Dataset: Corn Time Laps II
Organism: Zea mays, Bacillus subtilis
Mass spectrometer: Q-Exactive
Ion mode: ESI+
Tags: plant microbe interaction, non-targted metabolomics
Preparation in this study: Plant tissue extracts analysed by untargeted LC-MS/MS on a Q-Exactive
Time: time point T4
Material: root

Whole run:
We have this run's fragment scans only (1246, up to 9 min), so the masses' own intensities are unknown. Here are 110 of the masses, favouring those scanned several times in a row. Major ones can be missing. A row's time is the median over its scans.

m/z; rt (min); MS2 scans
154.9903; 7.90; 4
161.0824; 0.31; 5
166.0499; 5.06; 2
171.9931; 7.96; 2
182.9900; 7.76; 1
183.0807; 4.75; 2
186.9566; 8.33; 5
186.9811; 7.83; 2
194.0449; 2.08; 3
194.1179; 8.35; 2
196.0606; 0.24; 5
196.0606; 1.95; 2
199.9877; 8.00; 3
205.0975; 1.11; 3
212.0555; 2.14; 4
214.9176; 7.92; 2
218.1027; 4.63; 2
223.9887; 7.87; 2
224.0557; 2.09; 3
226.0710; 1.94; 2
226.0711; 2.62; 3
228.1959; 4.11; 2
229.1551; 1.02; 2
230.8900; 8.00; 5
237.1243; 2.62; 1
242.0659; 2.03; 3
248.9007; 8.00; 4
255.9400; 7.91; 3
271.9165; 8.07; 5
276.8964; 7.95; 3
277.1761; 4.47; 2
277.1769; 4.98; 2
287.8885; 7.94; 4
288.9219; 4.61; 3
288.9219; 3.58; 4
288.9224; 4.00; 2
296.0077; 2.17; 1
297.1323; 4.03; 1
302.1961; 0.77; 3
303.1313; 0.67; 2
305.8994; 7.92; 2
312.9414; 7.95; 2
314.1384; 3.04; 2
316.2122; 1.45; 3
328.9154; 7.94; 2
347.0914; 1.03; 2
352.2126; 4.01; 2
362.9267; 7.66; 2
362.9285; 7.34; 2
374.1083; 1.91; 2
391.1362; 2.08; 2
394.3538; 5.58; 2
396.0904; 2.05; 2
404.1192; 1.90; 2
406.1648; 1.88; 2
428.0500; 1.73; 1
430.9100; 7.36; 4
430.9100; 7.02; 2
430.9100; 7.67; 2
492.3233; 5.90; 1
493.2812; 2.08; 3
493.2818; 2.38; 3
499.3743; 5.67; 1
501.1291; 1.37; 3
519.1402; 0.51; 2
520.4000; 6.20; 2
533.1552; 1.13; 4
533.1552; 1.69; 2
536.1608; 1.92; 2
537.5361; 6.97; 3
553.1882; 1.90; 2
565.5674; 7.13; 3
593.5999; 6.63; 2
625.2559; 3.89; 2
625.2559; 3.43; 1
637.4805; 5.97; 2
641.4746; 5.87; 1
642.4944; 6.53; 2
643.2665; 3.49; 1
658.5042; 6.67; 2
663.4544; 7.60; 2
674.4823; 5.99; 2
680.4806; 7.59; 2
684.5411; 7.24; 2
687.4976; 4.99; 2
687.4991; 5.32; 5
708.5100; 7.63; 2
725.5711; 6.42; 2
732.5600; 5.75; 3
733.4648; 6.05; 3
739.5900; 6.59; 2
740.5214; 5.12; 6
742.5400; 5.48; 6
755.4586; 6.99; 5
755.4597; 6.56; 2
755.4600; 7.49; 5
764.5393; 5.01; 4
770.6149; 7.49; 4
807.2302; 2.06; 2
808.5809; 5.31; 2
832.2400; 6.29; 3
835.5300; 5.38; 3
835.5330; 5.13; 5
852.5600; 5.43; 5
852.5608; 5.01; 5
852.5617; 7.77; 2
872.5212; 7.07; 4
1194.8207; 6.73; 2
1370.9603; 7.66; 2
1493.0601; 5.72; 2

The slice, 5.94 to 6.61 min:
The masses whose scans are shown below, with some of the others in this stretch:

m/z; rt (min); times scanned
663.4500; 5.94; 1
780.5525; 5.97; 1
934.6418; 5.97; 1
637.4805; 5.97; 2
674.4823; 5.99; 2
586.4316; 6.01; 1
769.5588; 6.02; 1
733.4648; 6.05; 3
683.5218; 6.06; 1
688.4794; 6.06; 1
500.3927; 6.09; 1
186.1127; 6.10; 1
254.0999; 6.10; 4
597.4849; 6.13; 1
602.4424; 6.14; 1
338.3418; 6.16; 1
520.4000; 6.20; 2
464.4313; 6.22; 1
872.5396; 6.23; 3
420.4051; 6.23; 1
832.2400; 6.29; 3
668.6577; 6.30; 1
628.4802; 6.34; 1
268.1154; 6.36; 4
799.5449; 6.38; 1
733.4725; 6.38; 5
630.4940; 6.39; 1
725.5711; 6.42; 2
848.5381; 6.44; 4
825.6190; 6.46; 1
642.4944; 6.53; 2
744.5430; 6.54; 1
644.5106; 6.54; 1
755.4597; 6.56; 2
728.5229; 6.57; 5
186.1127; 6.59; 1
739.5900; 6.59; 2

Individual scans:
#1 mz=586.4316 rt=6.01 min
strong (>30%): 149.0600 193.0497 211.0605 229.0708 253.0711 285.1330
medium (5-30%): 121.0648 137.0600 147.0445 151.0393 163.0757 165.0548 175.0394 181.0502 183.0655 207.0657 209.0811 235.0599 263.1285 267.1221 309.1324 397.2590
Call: Likely formula C32H56O8 ([M+NH4]+, ion C32H60NO8+).
Annotated peaks: 397.2590 C22H37O6+ | 309.1324 C16H21O6+ | 285.1330 C14H21O6+ | 267.1221 C14H19O5+ | 263.1285 C15H19O4+ | 253.0711 C12H13O6+ | 235.0599 C12H11O5+ | 229.0708 C10H13O6+ | 211.0605 C10H11O5+ | 209.0811 C11H13O4+ | 207.0657 C11H11O4+ | 193.0497 C10H9O4+ | 183.0655 C9H11O4+ | 181.0502 C9H9O4+ | 175.0394 C10H7O3+ | 165.0548 C9H9O3+ | 163.0757 C10H11O2+ | 151.0393 C8H7O3+ | 149.0600 C9H9O2+ | 147.0445 C9H7O2+ | 137.0600 C8H9O2+ | 121.0648 C8H9O+

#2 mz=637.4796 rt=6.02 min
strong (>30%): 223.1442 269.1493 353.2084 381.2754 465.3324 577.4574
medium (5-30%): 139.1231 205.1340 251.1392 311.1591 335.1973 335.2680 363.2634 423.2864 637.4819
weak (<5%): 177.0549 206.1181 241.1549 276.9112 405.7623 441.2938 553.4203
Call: Likely formula C36H64N2O7 ([M+H]+, ion C36H65N2O7+). Another ion of the same compound would help confirm this.
Annotated peaks: 637.4819 C36H65N2O7+ (precursor) | 577.4574 C34H61N2O5+ loss of C2H4O2 | 465.3324 C26H45N2O5+ | 441.2938 C23H41N2O6+ | 423.2864 C23H39N2O5+ | 381.2754 C21H37N2O4+ | 363.2634 C21H35N2O3+ | 353.2084 C18H29N2O5+ | 335.2680 C20H35N2O2+ | 335.1973 C18H27N2O4+ | 311.1591 C15H23N2O5+ | 269.1493 C13H21N2O4+ | 251.1392 C13H19N2O3+ | 241.1549 C12H21N2O3+ | 223.1442 C12H19N2O2+ | 205.1340 C12H17N2O+ | 139.1231 C8H15N2+

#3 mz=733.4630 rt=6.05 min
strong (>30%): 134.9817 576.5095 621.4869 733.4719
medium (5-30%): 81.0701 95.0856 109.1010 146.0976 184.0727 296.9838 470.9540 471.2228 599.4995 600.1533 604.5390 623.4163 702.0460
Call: Small ions: 109.1010 C8H13+, 95.0856 C7H11+, 81.0701 C6H9+. No formula scored well. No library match.

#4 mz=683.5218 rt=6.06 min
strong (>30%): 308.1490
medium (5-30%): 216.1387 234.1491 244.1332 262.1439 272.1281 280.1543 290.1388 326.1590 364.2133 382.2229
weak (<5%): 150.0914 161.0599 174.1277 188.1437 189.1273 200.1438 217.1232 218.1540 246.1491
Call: Tentative composition C38H71N2O8+.
Annotated peaks: 382.2229 C20H32NO6+ | 364.2133 C20H30NO5+ | 326.1590 C16H24NO6+ | 308.1490 C16H22NO5+ | 290.1388 C16H20NO4+ | 280.1543 C15H22NO4+ | 272.1281 C16H18NO3+ | 262.1439 C15H20NO3+ | 244.1332 C15H18NO2+ | 234.1491 C14H20NO2+ | 217.1232 C14H17O2+ | 216.1387 C14H18NO+

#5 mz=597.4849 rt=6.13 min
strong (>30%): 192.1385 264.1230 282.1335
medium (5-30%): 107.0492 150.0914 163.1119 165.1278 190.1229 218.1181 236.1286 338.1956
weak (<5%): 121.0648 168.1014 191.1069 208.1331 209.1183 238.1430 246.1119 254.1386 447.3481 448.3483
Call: Tentative composition C34H65N2O6+. Another ion of the same compound would help confirm this.
Annotated peaks: 282.1335 C14H20NO5+ | 264.1230 C14H18NO4+ | 236.1286 C13H18NO3+ | 218.1181 C13H16NO2+ | 192.1385 C12H18NO+ | 190.1229 C12H16NO+ | 165.1278 C11H17O+ | 163.1119 C11H15O+ | 150.0914 C9H12NO+ | 107.0492 C7H7O+

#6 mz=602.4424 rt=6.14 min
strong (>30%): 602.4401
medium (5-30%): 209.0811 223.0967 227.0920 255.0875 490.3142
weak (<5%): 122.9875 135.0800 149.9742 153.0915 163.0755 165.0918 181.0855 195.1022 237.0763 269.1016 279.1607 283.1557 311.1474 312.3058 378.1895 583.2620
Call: Tentative composition C34H61NNaO6+. A better scan would help confirm this.
Annotated peaks: 602.4401 C34H61NNaO6+ (precursor) | 490.3142 C26H45NNaO6+ | 378.1895 C18H29NNaO6+ | 283.1557 C15H23O5+ | 279.1607 C16H23O4+ | 269.1016 C13H17O6+ | 255.0875 C12H15O6+ | 237.0763 C12H13O5+ | 227.0920 C11H15O5+ | 223.0967 C12H15O4+ | 209.0811 C11H13O4+ | 195.1022 C11H15O3+ | 181.0855 C10H13O3+ | 165.0918 C10H13O2+ | 163.0755 C10H11O2+ | 153.0915 C9H13O2+ | 135.0800 C9H11O+

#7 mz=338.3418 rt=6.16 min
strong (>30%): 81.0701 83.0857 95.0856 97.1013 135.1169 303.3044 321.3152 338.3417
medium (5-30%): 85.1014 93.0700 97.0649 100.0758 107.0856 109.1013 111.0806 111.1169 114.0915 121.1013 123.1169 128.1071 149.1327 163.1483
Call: Likely formula C22H43NO ([M+H]+, ion C22H44NO+). Likely class: Fatty Acyls.
Annotated peaks: 338.3417 C22H44NO+ (precursor) | 321.3152 C22H41O+ loss of NH3 | 303.3044 C22H39+ loss of H2O + NH3 | 163.1483 C12H19+ | 149.1327 C11H17+ | 135.1169 C10H15+ | 128.1071 C7H14NO+ | 123.1169 C9H15+ | 121.1013 C9H13+ | 114.0915 C6H12NO+ | 111.1169 C8H15+ | 111.0806 C7H11O+ | 109.1013 C8H13+ | 107.0856 C8H11+ | 100.0758 C5H10NO+ | 97.1013 C7H13+ | 97.0649 C6H9O+ | 95.0856 C7H11+ | 93.0700 C7H9+ | 85.1014 C6H13+ | 83.0857 C6H11+ | 81.0701 C6H9+

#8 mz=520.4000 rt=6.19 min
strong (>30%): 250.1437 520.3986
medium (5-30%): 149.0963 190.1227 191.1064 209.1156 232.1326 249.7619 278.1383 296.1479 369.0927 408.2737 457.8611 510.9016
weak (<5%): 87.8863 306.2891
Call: Ranked ion formulas (unconfirmed): C31H54NO5+ 0.81. Under C31H54NO5+: assigned ions: 408.2737 C23H38NO5+, 296.1479 C15H22NO5+, 278.1383 C15H20NO4+, 250.1437 C14H20NO3+, 232.1326 C14H18NO2+, 191.1064 C12H15O2+, 190.1227 C12H16NO+, 149.0963 C10H13O+. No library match.

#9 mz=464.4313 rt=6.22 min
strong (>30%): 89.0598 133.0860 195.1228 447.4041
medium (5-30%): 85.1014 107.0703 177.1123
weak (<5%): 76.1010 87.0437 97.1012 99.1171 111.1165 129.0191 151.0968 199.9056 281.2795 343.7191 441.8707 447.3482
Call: [M+NH4]+ of C26H54O5; a weak lead is 2-[2-[2-(2-octadecoxyethoxy)ethoxy]ethoxy]ethanol, CCCCCCCCCCCCCCCCCCOCCOCCOCCOCCO or something close to it.
Annotated peaks: 447.4041 C26H55O5+ loss of NH3 | 195.1228 C8H19O5+ | 151.0968 C6H15O4+ | 107.0703 C4H11O3+ | 85.1014 C6H13+

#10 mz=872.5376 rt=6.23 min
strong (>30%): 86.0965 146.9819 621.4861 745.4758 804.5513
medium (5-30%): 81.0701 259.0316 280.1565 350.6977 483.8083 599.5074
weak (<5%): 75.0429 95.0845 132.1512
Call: Small ions: 86.0965 C5H12N+, 81.0701 C6H9+. No formula scored well. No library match.

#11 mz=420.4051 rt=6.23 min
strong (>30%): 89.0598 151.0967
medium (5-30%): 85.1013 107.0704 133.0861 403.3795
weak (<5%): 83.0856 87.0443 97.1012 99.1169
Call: [M+NH4]+ of C24H50O4; a weak lead is 2-[2-(2-octadecoxyethoxy)ethoxy]ethanol, CCCCCCCCCCCCCCCCCCOCCOCCOCCO or something close to it. Likely class: Organooxygen compounds.
Annotated peaks: 403.3795 C24H51O4+ loss of NH3 | 151.0967 C6H15O4+ | 107.0704 C4H11O3+ | 85.1013 C6H13+

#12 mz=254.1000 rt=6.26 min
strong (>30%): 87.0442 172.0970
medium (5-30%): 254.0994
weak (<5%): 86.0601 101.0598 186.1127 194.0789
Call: Tentatively 2-[acetyl(2-acetyloxyethyl)amino]ethyl acetate, CC(=O)OCCN(CCOC(C)=O)C(C)=O (C10H17NO5, [M+Na]+). Likely class: Carboxylic acids and derivatives.
Chance of each structure for C10H17NO5 [M+Na]+: 0.65 2-[acetyl(2-acetyloxyethyl)amino]ethyl acetate, CC(=O)OCCN(CCOC(C)=O)C(C)=O | 0.35 other
Annotated peaks: 254.0994 C10H17NNaO5+ (precursor) | 194.0789 C8H13NNaO3+ loss of C2H4O2 | 172.0970 C8H14NO3+ loss of C2H3NaO2 | 87.0442 C4H7O2+

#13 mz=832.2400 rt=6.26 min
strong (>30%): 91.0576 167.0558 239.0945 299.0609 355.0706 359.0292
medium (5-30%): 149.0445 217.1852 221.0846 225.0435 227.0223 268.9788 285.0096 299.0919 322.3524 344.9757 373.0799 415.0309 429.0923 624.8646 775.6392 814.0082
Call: Likely siloxane background ion.

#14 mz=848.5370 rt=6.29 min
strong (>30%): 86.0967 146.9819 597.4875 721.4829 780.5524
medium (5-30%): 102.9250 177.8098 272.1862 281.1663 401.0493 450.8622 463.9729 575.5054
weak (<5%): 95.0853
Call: Tentative composition C45H80NNaO10P+. Another ion of the same compound would help confirm this.
Annotated peaks: 575.5054 C37H67O4+ | 272.1862 C14H26NO4+ | 146.9819 C2H5NaO4P+ | 95.0853 C7H11+ | 86.0967 C5H12N+

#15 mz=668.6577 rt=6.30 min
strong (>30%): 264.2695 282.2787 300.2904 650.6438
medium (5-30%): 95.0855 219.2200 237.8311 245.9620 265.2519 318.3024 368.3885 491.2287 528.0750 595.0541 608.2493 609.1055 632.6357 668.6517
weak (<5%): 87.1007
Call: Probably Cer 42:0;O3, C42H85NO4, as [M+H]+.
Annotated peaks: 668.6517 C42H86NO4+ (precursor) | 650.6438 C42H84NO3+ loss of H2O | 632.6357 C42H82NO2+ loss of 2 H2O | 368.3885 C24H50NO+ | 318.3024 C18H40NO3+ | 300.2904 C18H38NO2+ | 282.2787 C18H36NO+ | 265.2519 C18H33O+ | 264.2695 C18H34N+ | 95.0855 C7H11+

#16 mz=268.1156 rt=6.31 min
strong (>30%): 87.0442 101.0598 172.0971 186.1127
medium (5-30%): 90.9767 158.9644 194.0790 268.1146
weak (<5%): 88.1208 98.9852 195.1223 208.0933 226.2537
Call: Tentative composition C11H19NNaO5+. Another ion of the same compound would help confirm this.
Annotated peaks: 268.1146 C11H19NNaO5+ (precursor) | 194.0790 C8H13NNaO3+ loss of C3H6O2 | 186.1127 C9H16NO3+ loss of C2H3NaO2 | 172.0971 C8H14NO3+ loss of C3H5NaO2 | 101.0598 C5H9O2+ | 87.0442 C4H7O2+

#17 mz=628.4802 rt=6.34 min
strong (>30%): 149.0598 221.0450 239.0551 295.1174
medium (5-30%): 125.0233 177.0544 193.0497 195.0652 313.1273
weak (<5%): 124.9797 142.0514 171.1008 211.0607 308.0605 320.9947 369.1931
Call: Tentative composition C35H66NO8+.
Annotated peaks: 313.1273 C15H21O7+ | 295.1174 C15H19O6+ | 239.0551 C11H11O6+ | 221.0450 C11H9O5+ | 211.0607 C10H11O5+ | 195.0652 C10H11O4+ | 193.0497 C10H9O4+ | 177.0544 C10H9O3+ | 149.0598 C9H9O2+ | 125.0233 C6H5O3+

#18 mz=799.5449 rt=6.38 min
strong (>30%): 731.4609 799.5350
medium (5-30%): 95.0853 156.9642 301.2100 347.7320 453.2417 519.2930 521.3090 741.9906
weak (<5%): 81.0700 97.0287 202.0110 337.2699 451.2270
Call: Small ions: 97.0287 C5H5O2+, 95.0853 C7H11+, 81.0700 C6H9+. No formula scored well. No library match.

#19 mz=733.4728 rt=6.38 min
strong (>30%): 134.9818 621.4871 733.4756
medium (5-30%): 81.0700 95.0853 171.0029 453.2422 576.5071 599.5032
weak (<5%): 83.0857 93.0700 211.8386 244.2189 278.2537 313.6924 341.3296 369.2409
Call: Tentative composition C40H71NaO8P+.
Annotated peaks: 733.4756 C40H71NaO8P+ (precursor) | 453.2422 C24H38O6P+ | 134.9818 CH5NaO4P+ | 95.0853 C7H11+ | 93.0700 C7H9+ | 83.0857 C6H11+ | 81.0700 C6H9+

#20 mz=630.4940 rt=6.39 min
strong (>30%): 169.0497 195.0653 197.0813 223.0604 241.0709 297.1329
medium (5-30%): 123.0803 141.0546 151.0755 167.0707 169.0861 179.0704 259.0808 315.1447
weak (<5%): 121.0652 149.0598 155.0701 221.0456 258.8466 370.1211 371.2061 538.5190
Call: Likely formula C35H64O8 ([M+NH4]+, ion C35H68NO8+).
Annotated peaks: 315.1447 C15H23O7+ | 297.1329 C15H21O6+ | 259.0808 C11H15O7+ | 241.0709 C11H13O6+ | 223.0604 C11H11O5+ | 197.0813 C10H13O4+ | 195.0653 C10H11O4+ | 179.0704 C10H11O3+ | 169.0861 C9H13O3+ | 169.0497 C8H9O4+ | 167.0707 C9H11O3+ | 151.0755 C9H11O2+ | 141.0546 C7H9O3+ | 123.0803 C8H11O+

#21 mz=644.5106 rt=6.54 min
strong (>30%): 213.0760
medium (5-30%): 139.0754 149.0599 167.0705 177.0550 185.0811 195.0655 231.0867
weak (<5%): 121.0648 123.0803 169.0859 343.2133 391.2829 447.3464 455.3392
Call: Likely formula C36H66O8 ([M+NH4]+, ion C36H70NO8+).
Annotated peaks: 231.0867 C10H15O6+ | 213.0760 C10H13O5+ | 195.0655 C10H11O4+ | 185.0811 C9H13O4+ | 177.0550 C10H9O3+ | 167.0705 C9H11O3+ | 149.0599 C9H9O2+ | 139.0754 C8H11O2+

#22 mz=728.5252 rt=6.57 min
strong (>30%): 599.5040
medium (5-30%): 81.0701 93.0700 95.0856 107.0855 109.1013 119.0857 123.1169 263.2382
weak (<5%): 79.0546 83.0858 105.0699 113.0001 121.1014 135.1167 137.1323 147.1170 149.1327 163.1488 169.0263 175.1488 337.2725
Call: [M+NH4]+ of C40H71O8P; probably CCCCCC=CCC=CCCCCCCCC(=O)OCC(COP(=O)(O)OC)OC(=O)CCCCCCCC=CCC=CCCCCC or a near isomer. Likely class: Glycerophospholipids.
Annotated peaks: 599.5040 C39H67O4+ | 263.2382 C18H31O+ | 123.1169 C9H15+ | 119.0857 C9H11+ | 109.1013 C8H13+ | 107.0855 C8H11+ | 95.0856 C7H11+ | 93.0700 C7H9+ | 81.0701 C6H9+

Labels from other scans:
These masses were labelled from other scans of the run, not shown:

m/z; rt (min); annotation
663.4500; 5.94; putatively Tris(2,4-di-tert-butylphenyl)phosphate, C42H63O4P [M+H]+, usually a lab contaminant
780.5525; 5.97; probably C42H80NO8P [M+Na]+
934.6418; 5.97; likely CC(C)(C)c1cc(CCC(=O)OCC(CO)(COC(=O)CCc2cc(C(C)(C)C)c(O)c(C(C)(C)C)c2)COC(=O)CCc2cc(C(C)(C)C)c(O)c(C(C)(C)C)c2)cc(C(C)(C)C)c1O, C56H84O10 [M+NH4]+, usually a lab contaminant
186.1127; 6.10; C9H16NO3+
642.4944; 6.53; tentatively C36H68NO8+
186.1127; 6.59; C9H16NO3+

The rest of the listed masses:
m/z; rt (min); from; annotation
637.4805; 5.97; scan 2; probably C36H64N2O7 [M+H]+
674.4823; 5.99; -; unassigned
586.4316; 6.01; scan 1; probably C32H56O8 [M+NH4]+
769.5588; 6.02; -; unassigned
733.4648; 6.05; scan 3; unassigned
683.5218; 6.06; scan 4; tentatively C38H71N2O8+
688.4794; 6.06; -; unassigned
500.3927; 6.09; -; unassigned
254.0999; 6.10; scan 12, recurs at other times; tentatively 2-[acetyl(2-acetyloxyethyl)amino]ethyl acetate, C10H17NO5 [M+Na]+, usually a lab contaminant (perhaps background, or a peak's tail)
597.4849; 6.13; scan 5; tentatively C34H65N2O6+
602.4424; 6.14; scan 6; tentatively C34H61NNaO6+
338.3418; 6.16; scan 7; probably C22H43NO [M+H]+
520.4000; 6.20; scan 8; unassigned
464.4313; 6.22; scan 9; tentatively 2-[2-[2-(2-octadecoxyethoxy)ethoxy]ethoxy]ethanol or an isomer, C26H54O5 [M+NH4]+, usually a lab contaminant
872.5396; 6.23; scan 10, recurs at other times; unassigned (perhaps background, or a peak's tail)
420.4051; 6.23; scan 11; tentatively 2-[2-(2-octadecoxyethoxy)ethoxy]ethanol or an isomer, C24H50O4 [M+NH4]+, usually a lab contaminant
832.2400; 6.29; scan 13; probably a siloxane background ion
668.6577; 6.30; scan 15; likely Cer 42:0;O3, C42H85NO4 [M+H]+
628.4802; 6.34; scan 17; tentatively C35H66NO8+
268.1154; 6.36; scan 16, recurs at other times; tentatively C11H19NNaO5+ (perhaps background, or a peak's tail)
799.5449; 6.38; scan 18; unassigned
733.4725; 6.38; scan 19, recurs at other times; tentatively C40H71NaO8P+ (perhaps background, or a peak's tail)
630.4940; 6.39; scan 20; probably C35H64O8 [M+NH4]+
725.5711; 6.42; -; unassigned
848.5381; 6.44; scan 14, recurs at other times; tentatively C45H80NNaO10P+ (perhaps background, or a peak's tail)
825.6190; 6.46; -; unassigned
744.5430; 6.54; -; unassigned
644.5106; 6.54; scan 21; probably C36H66O8 [M+NH4]+
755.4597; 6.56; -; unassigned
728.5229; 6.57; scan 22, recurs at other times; likely CCCCCC=CCC=CCCCCCCCC(=O)OCC(COP(=O)(O)OC)OC(=O)CCCCCCCC=CCC=CCCCCC or an isomer, C40H71O8P [M+NH4]+ (perhaps background, or a peak's tail)
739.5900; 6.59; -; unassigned